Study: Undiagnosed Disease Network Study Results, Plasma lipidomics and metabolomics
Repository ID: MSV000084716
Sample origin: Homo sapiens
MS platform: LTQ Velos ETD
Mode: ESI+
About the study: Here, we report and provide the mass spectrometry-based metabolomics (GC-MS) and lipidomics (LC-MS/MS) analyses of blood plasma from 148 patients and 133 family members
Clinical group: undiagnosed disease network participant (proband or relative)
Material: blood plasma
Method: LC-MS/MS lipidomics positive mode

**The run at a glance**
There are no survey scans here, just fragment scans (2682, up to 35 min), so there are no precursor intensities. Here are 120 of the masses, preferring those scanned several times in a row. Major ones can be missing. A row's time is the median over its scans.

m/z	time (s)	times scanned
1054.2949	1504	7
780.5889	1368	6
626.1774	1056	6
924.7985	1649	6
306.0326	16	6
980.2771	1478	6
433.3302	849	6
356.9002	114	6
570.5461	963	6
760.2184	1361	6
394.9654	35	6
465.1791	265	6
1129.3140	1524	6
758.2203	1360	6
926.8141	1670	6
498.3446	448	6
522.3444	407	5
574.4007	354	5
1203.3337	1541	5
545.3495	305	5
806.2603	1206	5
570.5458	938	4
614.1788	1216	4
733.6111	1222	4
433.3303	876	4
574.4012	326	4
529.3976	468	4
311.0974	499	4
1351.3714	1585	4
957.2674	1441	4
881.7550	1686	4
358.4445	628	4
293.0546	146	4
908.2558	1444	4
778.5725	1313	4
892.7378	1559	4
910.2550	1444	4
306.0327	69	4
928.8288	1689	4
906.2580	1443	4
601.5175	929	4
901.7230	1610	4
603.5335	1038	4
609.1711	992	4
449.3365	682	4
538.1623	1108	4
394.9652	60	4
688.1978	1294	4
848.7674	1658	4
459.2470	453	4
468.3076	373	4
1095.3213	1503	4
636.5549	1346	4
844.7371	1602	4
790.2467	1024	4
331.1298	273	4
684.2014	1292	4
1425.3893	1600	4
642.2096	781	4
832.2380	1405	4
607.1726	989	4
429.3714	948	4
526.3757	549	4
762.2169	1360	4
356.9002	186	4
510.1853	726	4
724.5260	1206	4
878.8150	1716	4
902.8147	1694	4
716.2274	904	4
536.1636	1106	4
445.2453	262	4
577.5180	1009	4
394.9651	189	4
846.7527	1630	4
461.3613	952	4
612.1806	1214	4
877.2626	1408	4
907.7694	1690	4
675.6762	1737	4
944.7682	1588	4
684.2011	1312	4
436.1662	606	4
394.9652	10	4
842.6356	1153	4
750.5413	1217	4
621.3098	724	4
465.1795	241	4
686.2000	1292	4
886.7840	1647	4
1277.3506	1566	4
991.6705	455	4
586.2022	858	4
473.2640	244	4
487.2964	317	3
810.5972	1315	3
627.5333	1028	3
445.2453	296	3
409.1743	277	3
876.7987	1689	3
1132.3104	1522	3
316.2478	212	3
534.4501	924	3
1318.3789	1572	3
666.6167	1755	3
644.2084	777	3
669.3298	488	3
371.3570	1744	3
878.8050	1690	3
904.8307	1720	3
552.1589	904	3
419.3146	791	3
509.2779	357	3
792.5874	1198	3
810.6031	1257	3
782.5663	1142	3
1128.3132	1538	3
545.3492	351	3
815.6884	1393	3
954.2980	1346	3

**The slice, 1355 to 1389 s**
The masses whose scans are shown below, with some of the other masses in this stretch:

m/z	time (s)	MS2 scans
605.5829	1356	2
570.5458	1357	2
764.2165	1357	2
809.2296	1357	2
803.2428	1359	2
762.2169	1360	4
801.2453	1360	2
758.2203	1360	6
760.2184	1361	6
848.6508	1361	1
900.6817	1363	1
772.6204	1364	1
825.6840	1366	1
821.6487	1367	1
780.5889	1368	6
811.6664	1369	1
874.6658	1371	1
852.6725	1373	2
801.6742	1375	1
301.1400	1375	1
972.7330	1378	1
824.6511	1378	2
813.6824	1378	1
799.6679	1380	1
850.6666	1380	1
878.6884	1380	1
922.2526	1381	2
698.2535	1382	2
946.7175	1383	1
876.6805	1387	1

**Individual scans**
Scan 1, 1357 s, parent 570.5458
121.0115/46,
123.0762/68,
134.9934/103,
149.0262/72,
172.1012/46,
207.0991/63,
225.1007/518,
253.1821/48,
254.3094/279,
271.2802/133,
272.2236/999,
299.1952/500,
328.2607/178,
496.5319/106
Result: Tentative composition C35H72NO4+. This scan alone may not settle the call.

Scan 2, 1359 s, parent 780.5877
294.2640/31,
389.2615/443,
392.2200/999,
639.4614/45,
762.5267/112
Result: Tentative composition C45H83NO7P+. This scan alone may not settle the call. Confidence 0.70.
Peak formulas, by exact mass:
  392.2200 C18H35NO6P+

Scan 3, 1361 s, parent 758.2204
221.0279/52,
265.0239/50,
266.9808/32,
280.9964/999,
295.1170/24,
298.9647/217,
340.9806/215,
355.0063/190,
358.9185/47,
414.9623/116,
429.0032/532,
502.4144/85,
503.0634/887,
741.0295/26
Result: Likely siloxane background ion. This scan alone may not settle the call. Confidence 0.93.

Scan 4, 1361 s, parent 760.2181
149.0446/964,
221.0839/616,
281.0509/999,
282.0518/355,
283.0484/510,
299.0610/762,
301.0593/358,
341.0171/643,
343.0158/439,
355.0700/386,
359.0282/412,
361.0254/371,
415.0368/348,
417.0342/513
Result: Fragments with one fitting formula: 149.0446 C5H9O5+.

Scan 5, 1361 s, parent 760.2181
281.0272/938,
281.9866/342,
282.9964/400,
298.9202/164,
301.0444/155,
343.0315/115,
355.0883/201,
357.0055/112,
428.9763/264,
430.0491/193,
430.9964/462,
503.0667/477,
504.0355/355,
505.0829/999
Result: Likely siloxane background ion. This scan alone may not settle the call. Confidence 0.93.

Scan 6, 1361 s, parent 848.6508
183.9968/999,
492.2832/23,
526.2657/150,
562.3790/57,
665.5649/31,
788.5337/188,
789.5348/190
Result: Tentative composition C50H91NO7P+. This scan alone may not settle the call. Much of the strong signal is not assigned to this ion.

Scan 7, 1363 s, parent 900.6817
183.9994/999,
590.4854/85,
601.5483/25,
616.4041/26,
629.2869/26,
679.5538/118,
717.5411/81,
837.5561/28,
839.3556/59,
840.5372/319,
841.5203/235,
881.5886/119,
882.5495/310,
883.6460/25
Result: Probably PC O-46:8, C54H94NO7P, as [M+H]+. This scan alone may not settle the call. Confidence 0.71.
Peak formulas, by exact mass:
  679.5538 C44H73NO4+•
  183.9994 C3H7NO6P+

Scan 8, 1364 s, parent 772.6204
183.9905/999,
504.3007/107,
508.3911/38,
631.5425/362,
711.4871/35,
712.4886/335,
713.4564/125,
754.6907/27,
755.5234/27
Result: Tentative composition C44H87NO7P+. This scan alone may not settle the call.

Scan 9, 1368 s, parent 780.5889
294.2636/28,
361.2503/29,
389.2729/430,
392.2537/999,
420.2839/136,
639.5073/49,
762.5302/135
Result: Tentative composition C45H83NO7P+. This scan alone may not settle the call.

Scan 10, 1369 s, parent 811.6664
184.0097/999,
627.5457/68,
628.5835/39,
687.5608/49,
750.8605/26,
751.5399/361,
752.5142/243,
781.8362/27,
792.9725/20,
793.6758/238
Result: Tentative composition C47H92N2O6P+. This scan alone may not settle the call.

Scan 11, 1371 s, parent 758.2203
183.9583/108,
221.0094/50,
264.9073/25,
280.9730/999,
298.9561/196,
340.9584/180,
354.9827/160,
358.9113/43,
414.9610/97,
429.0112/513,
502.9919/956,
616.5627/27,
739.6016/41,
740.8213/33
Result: Likely siloxane background ion. This scan alone may not settle the call. Confidence 0.93.

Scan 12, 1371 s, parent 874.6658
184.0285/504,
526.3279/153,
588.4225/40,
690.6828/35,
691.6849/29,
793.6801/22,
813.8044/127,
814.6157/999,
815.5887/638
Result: Tentative composition C52H93NO7P+. This scan alone may not settle the call.

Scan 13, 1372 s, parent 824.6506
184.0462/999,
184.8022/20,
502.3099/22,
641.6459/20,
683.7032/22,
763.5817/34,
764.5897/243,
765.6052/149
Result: Tentative composition C48H91NO7P+. This scan alone may not settle the call.

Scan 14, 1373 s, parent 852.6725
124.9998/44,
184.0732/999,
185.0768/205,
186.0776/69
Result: Probably PC O-42:5, C50H92NO7P, as [M+H]+. The selected precursor is its M+2 isotope peak. Confidence 0.77.

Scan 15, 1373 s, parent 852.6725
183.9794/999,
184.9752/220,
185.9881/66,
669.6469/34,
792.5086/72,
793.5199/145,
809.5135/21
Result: Tentatively the lipid PC O-42:5 (C50H92NO7P, [M+H]+). The selected precursor is its M+2 isotope peak. Confidence 0.66.

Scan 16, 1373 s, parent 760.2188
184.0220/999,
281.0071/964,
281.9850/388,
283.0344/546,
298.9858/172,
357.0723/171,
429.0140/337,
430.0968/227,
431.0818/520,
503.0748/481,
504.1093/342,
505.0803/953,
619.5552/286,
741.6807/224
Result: Likely siloxane background ion. This scan alone may not settle the call. Confidence 0.93.

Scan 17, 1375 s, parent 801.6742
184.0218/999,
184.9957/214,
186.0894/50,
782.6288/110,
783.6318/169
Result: Tentative composition C46H92N2O6P+. The selected precursor is its M+2 isotope peak.

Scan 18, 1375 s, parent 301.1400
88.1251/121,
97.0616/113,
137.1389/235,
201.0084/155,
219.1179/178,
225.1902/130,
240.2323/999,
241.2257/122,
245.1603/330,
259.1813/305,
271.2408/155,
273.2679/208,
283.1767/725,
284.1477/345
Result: Tentative composition C16H22NaO4+. This scan alone may not settle the call. Much of the strong signal is not assigned to this ion.

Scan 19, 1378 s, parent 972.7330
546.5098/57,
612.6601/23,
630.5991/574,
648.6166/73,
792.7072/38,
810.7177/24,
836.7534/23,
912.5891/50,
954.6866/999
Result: Tentative composition C54H102NO13+. This scan alone may not settle the call. Much of the strong signal is not assigned to this ion.

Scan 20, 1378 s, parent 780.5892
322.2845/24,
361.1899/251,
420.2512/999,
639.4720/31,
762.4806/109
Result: Tentatively the lipid PE 40:3 (C45H84NO8P, [M+H-H2O]+). This scan alone may not settle the call. Confidence 0.63.
Peak formulas, by exact mass:
  420.2512 C20H39NO6P+

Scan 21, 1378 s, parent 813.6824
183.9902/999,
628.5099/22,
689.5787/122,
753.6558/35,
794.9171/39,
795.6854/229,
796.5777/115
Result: The ion is C47H94N2O6P+. This scan alone may not settle the call.

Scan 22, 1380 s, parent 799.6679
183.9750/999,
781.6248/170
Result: Tentative composition C46H92N2O6P+. This scan alone may not settle the call.

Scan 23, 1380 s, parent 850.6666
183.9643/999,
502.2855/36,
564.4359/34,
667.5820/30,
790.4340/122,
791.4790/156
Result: Probably PC O-42:5, C50H92NO7P, as [M+H]+. This scan alone may not settle the call. Confidence 0.83.
Peak formulas, by exact mass:
  183.9643 C2H3NO7P+

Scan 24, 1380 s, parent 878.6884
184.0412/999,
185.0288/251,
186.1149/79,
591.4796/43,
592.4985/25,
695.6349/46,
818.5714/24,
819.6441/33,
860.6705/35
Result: Tentative composition C52H95NO7P+. The selected precursor is its M+2 isotope peak.

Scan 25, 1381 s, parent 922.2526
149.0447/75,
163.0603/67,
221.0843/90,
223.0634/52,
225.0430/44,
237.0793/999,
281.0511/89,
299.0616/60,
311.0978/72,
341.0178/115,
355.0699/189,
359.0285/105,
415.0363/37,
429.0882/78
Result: Likely siloxane background ion. Confidence 0.95.

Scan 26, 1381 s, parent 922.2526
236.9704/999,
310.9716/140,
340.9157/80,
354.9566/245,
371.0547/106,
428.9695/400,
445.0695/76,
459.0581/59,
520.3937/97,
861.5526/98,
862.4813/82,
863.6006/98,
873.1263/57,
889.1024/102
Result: Likely siloxane background ion. This scan alone may not settle the call. Confidence 0.93.

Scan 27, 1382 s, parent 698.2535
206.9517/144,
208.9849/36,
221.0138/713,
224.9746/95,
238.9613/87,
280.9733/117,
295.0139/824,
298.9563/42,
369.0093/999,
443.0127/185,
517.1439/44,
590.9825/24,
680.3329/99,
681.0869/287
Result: Likely siloxane background ion. This scan alone may not settle the call. Confidence 0.93.

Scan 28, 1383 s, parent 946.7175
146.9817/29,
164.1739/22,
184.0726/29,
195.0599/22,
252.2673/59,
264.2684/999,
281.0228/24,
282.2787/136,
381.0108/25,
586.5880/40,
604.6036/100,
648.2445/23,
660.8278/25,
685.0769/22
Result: C52H100NO13+; most likely C52H99NO13 as [M+H]+. No structure assigned. Confidence 0.96. Likely class: Sphingolipids.
Peak formulas, by exact mass:
  604.6036 C40H78NO2+
  282.2787 C18H36NO+
  264.2684 C18H34N+

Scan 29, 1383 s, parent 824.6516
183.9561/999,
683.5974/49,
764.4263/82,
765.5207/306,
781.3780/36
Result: Tentative composition C48H91NO7P+. This scan alone may not settle the call. Confidence 0.79.
Peak formulas, by exact mass:
  683.5974 C45H79O4+

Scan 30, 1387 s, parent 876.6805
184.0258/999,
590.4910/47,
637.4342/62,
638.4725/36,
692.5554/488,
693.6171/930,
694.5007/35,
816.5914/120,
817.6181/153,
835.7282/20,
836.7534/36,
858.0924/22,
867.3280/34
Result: Tentative composition C52H95NO7P+. This scan alone may not settle the call.

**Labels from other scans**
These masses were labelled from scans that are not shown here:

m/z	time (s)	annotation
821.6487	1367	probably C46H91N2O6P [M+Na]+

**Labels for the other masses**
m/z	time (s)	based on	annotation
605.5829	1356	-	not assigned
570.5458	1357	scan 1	tentatively C35H72NO4+
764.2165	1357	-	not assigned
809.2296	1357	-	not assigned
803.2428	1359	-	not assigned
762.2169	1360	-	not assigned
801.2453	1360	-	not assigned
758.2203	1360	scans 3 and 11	probably a siloxane background ion
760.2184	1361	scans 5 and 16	probably a siloxane background ion
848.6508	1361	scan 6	tentatively C50H91NO7P+ (the spectrum may be mixed)
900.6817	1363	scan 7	likely PC O-46:8, C54H94NO7P [M+H]+
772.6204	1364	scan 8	tentatively C44H87NO7P+
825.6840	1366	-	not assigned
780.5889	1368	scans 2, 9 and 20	tentatively PE 40:3, C45H84NO8P [M+H-H2O]+
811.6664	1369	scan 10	tentatively C47H92N2O6P+
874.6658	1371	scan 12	tentatively C52H93NO7P+
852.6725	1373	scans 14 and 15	perhaps an isotope peak of C50H93NO7P+
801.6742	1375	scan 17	perhaps an isotope peak of C46H92N2O6P+
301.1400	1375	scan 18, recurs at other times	tentatively C16H22NaO4+ (the spectrum may be mixed) (perhaps background, or a peak's tail)
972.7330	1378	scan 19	tentatively C54H102NO13+ (the spectrum may be mixed)
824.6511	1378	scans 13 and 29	tentatively C48H91NO7P+
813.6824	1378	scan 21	probably C47H94N2O6P+
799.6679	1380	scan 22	tentatively C46H92N2O6P+
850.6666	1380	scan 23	likely PC O-42:5, C50H92NO7P [M+H]+
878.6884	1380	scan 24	perhaps an isotope peak of C52H95NO7P+
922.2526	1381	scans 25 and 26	probably a siloxane background ion
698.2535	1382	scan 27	probably a siloxane background ion
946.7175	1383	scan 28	probably C52H99NO13 [M+H]+
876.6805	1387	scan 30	tentatively C52H95NO7P+